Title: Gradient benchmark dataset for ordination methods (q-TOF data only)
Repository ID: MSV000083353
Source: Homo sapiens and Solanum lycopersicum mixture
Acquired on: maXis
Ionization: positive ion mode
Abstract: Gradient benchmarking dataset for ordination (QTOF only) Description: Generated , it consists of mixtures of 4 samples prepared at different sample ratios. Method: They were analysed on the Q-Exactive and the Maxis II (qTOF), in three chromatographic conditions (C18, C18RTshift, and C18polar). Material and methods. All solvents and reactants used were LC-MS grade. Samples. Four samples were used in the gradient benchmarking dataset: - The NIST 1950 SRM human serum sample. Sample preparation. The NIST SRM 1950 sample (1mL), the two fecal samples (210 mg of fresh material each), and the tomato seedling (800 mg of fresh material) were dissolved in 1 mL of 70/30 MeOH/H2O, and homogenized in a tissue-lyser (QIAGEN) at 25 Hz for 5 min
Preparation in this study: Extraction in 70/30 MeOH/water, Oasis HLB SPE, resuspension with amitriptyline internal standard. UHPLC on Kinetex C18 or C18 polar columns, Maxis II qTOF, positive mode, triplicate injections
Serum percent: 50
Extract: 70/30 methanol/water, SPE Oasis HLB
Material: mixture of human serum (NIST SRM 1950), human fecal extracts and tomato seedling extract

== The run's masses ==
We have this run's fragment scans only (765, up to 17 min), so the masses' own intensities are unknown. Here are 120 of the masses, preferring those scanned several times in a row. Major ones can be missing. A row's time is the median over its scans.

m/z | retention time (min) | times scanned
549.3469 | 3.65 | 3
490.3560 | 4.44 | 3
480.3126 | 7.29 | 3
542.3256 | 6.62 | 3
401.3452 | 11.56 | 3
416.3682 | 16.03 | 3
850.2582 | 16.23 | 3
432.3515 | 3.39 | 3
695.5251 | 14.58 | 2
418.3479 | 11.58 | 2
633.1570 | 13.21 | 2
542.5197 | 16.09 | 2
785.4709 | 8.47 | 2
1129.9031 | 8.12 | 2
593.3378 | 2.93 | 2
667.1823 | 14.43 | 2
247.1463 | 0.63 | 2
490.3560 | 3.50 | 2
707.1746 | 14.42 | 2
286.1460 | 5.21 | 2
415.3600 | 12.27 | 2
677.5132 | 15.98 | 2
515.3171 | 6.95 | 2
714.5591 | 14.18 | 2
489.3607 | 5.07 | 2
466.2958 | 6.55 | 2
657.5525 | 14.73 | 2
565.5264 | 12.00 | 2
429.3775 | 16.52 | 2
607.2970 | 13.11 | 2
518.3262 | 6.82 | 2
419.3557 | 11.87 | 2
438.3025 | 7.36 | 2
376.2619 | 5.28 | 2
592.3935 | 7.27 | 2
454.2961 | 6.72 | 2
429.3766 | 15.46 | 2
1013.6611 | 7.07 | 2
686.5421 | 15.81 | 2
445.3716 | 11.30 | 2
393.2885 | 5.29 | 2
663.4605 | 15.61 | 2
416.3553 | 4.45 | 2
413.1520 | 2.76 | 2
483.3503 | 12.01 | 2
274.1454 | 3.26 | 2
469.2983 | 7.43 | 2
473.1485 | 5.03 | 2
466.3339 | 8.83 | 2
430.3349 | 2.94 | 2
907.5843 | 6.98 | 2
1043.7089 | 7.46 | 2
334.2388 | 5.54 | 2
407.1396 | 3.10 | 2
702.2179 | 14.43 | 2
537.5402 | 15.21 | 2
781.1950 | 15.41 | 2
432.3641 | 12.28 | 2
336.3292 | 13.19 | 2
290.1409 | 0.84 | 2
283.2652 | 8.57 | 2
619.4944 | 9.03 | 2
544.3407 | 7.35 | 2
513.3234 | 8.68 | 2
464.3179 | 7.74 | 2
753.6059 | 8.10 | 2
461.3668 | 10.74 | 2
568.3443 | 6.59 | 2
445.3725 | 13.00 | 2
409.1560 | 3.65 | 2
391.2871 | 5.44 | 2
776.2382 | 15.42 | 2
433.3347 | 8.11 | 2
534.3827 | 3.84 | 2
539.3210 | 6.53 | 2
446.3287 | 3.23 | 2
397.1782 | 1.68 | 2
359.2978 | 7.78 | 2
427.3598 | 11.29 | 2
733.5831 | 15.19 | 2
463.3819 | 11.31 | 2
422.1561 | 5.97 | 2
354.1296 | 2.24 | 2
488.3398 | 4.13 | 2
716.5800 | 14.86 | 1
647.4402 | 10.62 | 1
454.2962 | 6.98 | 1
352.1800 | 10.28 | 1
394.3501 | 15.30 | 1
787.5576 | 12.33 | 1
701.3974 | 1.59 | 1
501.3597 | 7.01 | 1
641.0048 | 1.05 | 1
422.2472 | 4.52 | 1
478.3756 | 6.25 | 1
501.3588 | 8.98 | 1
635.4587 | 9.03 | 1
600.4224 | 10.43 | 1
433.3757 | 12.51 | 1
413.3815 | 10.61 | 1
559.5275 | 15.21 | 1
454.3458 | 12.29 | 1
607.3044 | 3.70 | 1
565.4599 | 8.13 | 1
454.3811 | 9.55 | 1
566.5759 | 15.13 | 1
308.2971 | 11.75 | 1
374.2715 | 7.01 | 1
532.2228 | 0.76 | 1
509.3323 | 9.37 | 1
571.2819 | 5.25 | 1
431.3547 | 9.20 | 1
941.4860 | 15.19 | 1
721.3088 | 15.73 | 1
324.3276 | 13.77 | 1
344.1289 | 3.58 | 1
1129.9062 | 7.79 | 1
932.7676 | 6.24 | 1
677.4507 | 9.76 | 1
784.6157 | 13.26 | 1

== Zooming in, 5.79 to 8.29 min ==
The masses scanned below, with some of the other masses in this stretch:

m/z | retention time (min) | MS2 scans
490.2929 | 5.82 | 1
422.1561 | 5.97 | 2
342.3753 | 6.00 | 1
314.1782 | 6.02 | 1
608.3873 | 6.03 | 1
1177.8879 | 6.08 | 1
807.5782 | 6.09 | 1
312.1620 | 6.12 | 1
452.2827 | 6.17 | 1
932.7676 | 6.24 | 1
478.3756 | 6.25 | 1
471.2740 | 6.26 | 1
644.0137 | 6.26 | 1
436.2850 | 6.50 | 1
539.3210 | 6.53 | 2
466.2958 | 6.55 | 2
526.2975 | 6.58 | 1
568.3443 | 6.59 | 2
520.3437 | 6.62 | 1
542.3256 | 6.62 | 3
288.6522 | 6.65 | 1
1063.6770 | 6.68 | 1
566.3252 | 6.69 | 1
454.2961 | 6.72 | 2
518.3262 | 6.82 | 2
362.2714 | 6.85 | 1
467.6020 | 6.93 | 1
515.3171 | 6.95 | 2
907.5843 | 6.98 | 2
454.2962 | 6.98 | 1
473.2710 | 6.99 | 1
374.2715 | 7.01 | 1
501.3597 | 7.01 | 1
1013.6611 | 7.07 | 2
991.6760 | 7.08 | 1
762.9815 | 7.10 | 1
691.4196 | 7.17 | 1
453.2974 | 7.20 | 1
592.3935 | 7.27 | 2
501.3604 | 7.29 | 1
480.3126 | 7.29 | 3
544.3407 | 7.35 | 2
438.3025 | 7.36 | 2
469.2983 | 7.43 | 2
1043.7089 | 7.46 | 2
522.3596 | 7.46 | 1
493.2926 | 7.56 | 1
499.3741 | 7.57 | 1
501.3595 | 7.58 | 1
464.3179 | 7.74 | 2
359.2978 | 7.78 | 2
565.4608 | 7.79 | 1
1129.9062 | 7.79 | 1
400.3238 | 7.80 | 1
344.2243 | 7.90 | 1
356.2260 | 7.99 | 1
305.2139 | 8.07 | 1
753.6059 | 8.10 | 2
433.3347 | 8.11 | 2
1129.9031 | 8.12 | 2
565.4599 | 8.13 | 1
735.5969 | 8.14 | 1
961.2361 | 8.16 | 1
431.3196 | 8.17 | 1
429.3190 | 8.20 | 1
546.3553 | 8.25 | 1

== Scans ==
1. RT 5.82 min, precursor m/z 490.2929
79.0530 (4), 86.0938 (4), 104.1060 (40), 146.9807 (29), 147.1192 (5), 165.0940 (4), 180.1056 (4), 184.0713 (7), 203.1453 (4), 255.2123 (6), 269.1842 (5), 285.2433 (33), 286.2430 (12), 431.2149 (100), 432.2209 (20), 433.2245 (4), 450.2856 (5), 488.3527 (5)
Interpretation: Level 3: C22H46NO7P | [M+Na]+ | LPC 14:0 or isomer. (lysophosphatidylcholine).
Peak assignments:
- 104.1060 C5H14NO+
- 146.9807 C2H5NaO4P+
- 285.2433 C20H31N+•
- 431.2149 C19H37NaO7P+ (C3H9N lost)

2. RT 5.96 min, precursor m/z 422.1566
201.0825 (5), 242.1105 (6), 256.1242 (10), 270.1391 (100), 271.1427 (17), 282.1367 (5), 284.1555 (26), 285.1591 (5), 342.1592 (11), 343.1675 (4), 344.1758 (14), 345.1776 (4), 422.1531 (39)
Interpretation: Tentatively CC(C)c1nc(N(C)S(C)(=O)=O)nc(-c2ccc(F)cc2)c1C=CC1OCCO1 or a related isomer (C20H24FN3O4S, [M+H]+).
Peak assignments:
- 242.1105 C11H17FN3S+
- 270.1391 C16H17FN3+
- 342.1592 C19H21FN3O2+ (CH4O2S lost)
- 344.1758 C19H23FN3O2+ (CH2O2S lost)
- 422.1531 precursor

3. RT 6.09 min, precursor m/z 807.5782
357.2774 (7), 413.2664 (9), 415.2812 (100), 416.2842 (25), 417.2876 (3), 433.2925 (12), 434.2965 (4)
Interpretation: The ion is C48H80NaO8+. Likely class: Steroids and steroid derivatives.
Peak assignments:
- 357.2774 C24H37O2+
- 413.2664 C26H37O4+
- 433.2925 C26H41O5+

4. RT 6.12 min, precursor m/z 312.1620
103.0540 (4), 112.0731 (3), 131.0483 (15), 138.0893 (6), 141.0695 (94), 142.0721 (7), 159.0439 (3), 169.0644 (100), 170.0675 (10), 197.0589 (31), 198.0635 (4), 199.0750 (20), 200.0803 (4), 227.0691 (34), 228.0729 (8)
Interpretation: The ion is C19H22NO3+. Likely class: Benzodioxoles.
Peak assignments:
- 131.0483 C9H7O+
- 141.0695 C11H9+
- 169.0644 C12H9O+
- 197.0589 C13H9O2+
- 199.0750 C13H11O2+
- 227.0691 C14H11O3+ (C5H11N lost)

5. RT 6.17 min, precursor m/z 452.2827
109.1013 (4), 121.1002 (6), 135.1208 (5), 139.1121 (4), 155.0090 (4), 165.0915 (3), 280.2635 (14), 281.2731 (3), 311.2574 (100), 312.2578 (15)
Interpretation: Level 3: LPE 16:1 | C21H42NO7P | [M+H]+.
Peak assignments:
- 121.1002 C9H13+
- 280.2635 C18H34NO+
- 311.2574 C19H35O3+

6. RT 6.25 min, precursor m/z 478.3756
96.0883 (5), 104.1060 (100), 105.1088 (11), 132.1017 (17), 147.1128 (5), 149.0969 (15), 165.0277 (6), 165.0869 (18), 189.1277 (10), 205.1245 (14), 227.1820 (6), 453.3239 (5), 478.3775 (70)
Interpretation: Tentative formulas, best first: C29H52NO2S+, score 0.14. By mass alone: 132.1017 C6H14NO2+, 104.1060 C5H14NO+.

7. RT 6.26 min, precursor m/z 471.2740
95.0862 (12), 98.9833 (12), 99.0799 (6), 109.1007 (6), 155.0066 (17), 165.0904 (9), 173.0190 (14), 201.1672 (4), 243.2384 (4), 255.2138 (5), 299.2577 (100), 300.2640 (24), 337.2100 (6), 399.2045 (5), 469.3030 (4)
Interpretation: Lipid LPG 15:0 (C21H43O9P, [M+H]+); chains and positions are not fixed.
Peak assignments:
- 98.9833 H4O4P+
- 99.0799 C6H11O+
- 109.1007 C8H13+
- 165.0904 C10H13O2+
- 299.2577 C18H35O3+

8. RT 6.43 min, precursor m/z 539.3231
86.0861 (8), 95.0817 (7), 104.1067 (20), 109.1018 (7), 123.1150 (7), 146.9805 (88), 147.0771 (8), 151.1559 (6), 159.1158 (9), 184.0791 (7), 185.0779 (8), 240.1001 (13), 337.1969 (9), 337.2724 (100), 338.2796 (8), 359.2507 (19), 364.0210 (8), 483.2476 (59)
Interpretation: By mass alone: 159.1158 C12H15+, 104.1067 C5H14NO+.

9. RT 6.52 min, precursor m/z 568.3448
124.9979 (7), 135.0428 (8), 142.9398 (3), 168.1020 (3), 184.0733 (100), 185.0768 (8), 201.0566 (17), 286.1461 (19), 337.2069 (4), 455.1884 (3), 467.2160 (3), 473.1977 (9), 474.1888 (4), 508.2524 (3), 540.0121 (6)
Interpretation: Probably LPC 22:6, C30H50NO7P, as [M+H]+.
Peak assignments:
- 135.0428 C8H7O2+
- 184.0733 C5H15NO4P+

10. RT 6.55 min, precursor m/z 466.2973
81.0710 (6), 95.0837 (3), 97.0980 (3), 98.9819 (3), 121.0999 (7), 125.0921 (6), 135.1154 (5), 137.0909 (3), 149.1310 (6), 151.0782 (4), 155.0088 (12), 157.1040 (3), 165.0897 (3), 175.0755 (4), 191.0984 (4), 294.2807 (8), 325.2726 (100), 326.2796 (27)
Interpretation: Lipid: LPE 17:1 (C22H44NO7P, [M+H]+).
Peak assignments:
- 121.0999 C9H13+
- 135.1154 C10H15+
- 149.1310 C11H17+
- 155.0088 C3H8O5P+
- 175.0755 C11H11O2+
- 325.2726 C20H37O3+

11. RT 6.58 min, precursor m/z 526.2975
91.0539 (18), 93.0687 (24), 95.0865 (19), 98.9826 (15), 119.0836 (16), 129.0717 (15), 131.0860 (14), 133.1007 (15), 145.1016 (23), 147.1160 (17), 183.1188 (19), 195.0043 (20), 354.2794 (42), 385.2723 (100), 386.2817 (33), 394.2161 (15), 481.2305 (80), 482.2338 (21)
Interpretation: [M+H]+ of LPE 22:6, C27H44NO7P (rule-based lipid annotation).
Peak assignments:
- 91.0539 C7H7+
- 93.0687 C7H9+
- 133.1007 C10H13+
- 147.1160 C11H15+
- 195.0043 C5H8O6P+
- 385.2723 C25H37O3+
- 386.2817 C21H41NO3P+
- 481.2305 C25H38O7P+ (C2H7N lost)

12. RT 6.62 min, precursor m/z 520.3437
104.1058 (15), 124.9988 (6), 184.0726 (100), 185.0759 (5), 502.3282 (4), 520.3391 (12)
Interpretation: Lipid: LPC 18:2 (C26H50NO7P, [M+H]+).
Peak assignments:
- 104.1058 C5H14NO+
- 124.9988 C2H6O4P+
- 184.0726 C5H15NO4P+
- 520.3391 precursor

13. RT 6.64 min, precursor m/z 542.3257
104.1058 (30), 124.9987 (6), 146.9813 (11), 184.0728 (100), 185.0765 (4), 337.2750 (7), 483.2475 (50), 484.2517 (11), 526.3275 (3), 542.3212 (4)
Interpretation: Comes out with scan 12, and the two masses fit one molecule, C26H50NO7P, as [M+H]+ there and [M+Na]+ here. So this ion is probably C26H50NNaO7P+.
Peak assignments:
- 104.1058 C5H14NO+
- 146.9813 C2H5NaO4P+
- 483.2475 C23H41NaO7P+ (C3H9N lost)
- 542.3212 precursor

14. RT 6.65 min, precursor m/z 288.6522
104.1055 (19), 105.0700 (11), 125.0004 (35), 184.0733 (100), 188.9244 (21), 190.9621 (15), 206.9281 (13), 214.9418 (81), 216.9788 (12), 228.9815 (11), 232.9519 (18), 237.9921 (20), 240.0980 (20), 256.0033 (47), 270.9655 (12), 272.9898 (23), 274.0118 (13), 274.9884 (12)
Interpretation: Unassigned.

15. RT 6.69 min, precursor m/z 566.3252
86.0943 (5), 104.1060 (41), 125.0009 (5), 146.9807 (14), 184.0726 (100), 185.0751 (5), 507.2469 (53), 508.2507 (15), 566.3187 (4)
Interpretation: The ion is C28H50NNaO7P+. Likely class: Glycerophospholipids.
Peak assignments:
- 104.1060 C5H14NO+
- 146.9807 C2H5NaO4P+
- 507.2469 C25H41NaO7P+ (C3H9N lost)
- 566.3187 precursor

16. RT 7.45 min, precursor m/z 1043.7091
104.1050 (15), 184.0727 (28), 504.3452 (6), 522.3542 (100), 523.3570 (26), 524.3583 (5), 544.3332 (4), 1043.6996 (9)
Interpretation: The ion is C52H105N2O14P2+. Much of the strong signal is not assigned to this ion.

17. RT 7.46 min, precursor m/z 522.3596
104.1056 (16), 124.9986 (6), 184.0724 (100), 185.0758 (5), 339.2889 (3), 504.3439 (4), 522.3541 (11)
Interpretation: [M+H]+ of LPC 18:1, C26H52NO7P (rule-based lipid annotation).
Peak assignments:
- 104.1056 C5H14NO+
- 124.9986 C2H6O4P+
- 184.0724 C5H15NO4P+
- 522.3541 precursor

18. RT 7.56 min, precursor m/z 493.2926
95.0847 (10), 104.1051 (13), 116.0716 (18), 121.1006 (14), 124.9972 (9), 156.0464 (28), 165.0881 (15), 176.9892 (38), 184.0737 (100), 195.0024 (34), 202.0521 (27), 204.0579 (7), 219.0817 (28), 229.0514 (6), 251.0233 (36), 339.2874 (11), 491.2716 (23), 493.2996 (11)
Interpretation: By mass alone: 121.1006 C9H13+, 95.0847 C7H11+.

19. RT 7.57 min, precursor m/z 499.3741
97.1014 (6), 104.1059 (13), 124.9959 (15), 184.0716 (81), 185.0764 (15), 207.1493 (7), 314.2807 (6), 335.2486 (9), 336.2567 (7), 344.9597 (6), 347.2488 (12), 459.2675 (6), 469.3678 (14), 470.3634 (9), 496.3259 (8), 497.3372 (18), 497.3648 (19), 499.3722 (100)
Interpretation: By mass alone: 104.1059 C5H14NO+, 97.1014 C7H13+.

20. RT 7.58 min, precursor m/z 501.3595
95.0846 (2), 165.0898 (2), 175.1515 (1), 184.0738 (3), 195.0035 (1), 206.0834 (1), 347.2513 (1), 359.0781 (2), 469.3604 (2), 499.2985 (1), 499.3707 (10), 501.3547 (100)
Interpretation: The ion is C29H50NaO5+. Another ion of the same compound would help confirm this.

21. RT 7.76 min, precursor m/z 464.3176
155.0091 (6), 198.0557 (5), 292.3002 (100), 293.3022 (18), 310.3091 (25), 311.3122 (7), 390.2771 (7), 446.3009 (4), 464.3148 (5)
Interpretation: C23H46NO6P, seen as [M+H]+: LPE O-18:2. Class: ether lysophosphatidylethanolamine.
Peak assignments:
- 155.0091 C3H8O5P+
- 310.3091 C20H40NO+
- 446.3009 C23H45NO5P+ (H2O lost)
- 464.3148 precursor

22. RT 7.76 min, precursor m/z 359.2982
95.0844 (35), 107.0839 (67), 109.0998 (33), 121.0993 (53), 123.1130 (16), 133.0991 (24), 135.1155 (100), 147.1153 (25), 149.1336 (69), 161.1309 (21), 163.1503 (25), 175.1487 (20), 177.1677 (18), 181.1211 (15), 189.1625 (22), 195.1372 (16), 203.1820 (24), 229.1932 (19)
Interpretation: The ion is C24H39O2+. A better scan would help confirm this.

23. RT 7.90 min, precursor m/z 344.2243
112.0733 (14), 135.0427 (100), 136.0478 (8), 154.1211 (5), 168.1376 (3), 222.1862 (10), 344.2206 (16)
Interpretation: The ion is C21H30NO3+. Likely class: Benzodioxoles.
Peak assignments:
- 135.0427 C8H7O2+
- 154.1211 C9H16NO+
- 344.2206 precursor

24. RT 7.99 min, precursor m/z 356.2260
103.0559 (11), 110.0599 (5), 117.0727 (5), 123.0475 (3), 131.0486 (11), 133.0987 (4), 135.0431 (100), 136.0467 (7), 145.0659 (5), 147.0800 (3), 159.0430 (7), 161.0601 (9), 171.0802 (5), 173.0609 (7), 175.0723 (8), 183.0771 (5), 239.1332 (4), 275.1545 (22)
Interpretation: The ion is C22H30NO3+. Likely class: Benzodioxoles.
Peak assignments:
- 110.0599 C6H8NO+
- 131.0486 C9H7O+
- 135.0431 C8H7O2+
- 159.0430 C10H7O2+
- 171.0802 C12H11O+

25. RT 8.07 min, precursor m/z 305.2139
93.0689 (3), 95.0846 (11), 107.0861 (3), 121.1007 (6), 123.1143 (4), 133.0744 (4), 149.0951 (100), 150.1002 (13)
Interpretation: Ion C19H29O3+, likely [M+H]+ of C19H28O3; structure open.
Peak assignments:
- 95.0846 C7H11+
- 121.1007 C9H13+
- 149.0951 C10H13O+

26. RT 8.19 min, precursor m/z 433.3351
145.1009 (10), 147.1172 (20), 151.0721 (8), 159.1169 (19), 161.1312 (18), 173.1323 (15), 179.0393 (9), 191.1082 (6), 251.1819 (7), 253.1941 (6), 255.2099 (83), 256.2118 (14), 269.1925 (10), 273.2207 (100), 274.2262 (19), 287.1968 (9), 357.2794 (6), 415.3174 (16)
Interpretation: Ion C27H45O4+, likely [M+H]+ of C27H44O4; structure open. A better scan would help confirm this.
Possible structures for C27H44O4 [M+H]+ (probability):
- Gitogenin, CC1CCC2(OC1)OC1CC3C4CCC5CC(O)C(O)CC5(C)C4CCC3(C)C1C2C (28%)
- 5beta-spirostan-1beta,3alpha-diol, CC1CCC2(OC1)OC1CC3C4CCC5CC(O)CC(O)C5(C)C4CCC3(C)C1C2C (6%)
- Digalogenin, CC1CCC2(OC1)OC1C(O)C3C4CCC5CC(O)CCC5(C)C4CCC3(C)C1C2C (6%)
- CC1CCC2(OC1)OC1CC3C4CCC5C(O)C(O)CCC5(C)C4CCC3(C)C1C2C (5%)
- Chlorogenin, CC1CCC2(OC1)OC1CC3C4CC(O)C5CC(O)CCC5(C)C4CCC3(C)C1C2C (5%)
- none of these (50%)
Peak assignments:
- 145.1009 C11H13+
- 159.1169 C12H15+
- 161.1312 C12H17+
- 173.1323 C13H17+
- 255.2099 C19H27+
- 273.2207 C19H29O+
- 415.3174 C27H43O3+ (H2O lost)

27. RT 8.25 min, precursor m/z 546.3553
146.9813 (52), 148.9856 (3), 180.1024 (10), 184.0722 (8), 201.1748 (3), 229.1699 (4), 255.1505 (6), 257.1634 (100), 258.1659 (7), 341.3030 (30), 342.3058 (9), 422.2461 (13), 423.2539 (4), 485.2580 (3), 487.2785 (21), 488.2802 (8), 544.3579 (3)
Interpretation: Tentatively the lipid LPC 18:0 (C26H54NO7P, [M+Na]+). A better scan would help confirm this.
Peak assignments:
- 146.9813 C2H5NaO4P+
- 341.3030 C21H41O3+
- 487.2785 C23H45NaO7P+ (C3H9N lost)

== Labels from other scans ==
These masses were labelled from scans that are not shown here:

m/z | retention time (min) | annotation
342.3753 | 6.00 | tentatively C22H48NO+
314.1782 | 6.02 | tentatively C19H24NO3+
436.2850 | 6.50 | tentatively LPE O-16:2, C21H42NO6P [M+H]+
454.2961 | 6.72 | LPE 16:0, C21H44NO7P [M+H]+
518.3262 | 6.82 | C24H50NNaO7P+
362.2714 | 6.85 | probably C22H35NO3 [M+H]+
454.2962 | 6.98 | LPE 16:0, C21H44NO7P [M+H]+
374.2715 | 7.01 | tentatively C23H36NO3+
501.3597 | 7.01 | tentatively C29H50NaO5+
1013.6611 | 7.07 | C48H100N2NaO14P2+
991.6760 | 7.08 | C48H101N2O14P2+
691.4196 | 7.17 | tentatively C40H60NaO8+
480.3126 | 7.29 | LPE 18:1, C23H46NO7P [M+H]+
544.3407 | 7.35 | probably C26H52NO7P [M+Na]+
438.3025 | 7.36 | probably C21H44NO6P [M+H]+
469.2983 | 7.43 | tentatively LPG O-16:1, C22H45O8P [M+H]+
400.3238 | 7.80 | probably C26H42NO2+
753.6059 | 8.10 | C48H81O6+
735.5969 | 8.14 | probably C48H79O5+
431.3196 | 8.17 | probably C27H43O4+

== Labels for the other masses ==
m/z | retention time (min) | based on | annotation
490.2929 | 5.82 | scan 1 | tentatively LPC 14:0 or an isomer, C22H46NO7P [M+Na]+
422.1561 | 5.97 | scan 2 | tentatively CC(C)c1nc(N(C)S(C)(=O)=O)nc(-c2ccc(F)cc2)c1C=CC1OCCO1 or an isomer, C20H24FN3O4S [M+H]+
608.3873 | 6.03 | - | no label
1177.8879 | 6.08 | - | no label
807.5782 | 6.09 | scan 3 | C48H80NaO8+
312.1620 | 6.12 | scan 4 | C19H22NO3+
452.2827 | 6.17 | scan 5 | LPE 16:1, C21H42NO7P [M+H]+
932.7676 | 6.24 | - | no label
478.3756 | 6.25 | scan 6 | no label
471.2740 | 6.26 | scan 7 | LPG 15:0, C21H43O9P [M+H]+
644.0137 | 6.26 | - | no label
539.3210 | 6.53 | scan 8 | no label
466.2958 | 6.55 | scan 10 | LPE 17:1, C22H44NO7P [M+H]+
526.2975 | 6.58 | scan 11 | LPE 22:6, C27H44NO7P [M+H]+
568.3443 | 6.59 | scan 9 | likely LPC 22:6, C30H50NO7P [M+H]+
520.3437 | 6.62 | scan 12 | LPC 18:2, C26H50NO7P [M+H]+
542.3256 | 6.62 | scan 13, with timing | probably [M+Na]+ of the molecule that gives 520.3437 (LPC 18:2)
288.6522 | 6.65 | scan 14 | no label
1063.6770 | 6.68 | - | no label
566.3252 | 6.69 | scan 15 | C28H50NNaO7P+
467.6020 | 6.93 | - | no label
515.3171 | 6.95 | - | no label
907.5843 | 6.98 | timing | probably [2M+H]+ of the molecule that gives 454.2962 (LPE 16:0)
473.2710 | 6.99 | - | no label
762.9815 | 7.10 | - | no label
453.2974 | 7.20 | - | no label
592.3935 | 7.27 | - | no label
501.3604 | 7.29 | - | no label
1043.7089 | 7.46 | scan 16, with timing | probably [2M+H]+ of the molecule that gives 522.3596 (LPC 18:1)
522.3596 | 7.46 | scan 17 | LPC 18:1, C26H52NO7P [M+H]+
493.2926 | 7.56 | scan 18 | no label
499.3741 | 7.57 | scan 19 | no label
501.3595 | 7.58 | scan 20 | probably C29H50NaO5+
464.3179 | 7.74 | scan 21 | putatively LPE O-18:2, C23H46NO6P [M+H]+
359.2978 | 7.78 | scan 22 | probably C24H39O2+
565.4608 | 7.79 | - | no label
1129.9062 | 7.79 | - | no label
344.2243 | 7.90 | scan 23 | C21H30NO3+
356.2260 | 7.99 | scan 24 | C22H30NO3+
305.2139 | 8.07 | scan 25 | probably C19H28O3 [M+H]+
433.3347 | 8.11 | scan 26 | probably C27H44O4 [M+H]+
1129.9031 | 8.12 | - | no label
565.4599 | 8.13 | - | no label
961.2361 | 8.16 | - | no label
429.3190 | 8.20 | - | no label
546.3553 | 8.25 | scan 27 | tentatively LPC 18:0, C26H54NO7P [M+Na]+

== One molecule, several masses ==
- At 6.62 min, 2 masses probably come from one molecule, LPC 18:2 (C26H50NO7P): 520.3437 [M+H]+ and 542.3256 [M+Na]+.
- At 6.98 min, 2 masses probably come from one molecule, LPE 16:0 (C21H44NO7P): 454.2962 [M+H]+ and 907.5843 [2M+H]+.
- At 7.46 min, 2 masses probably come from one molecule, LPC 18:1 (C26H52NO7P): 522.3596 [M+H]+ and 1043.7089 [2M+H]+.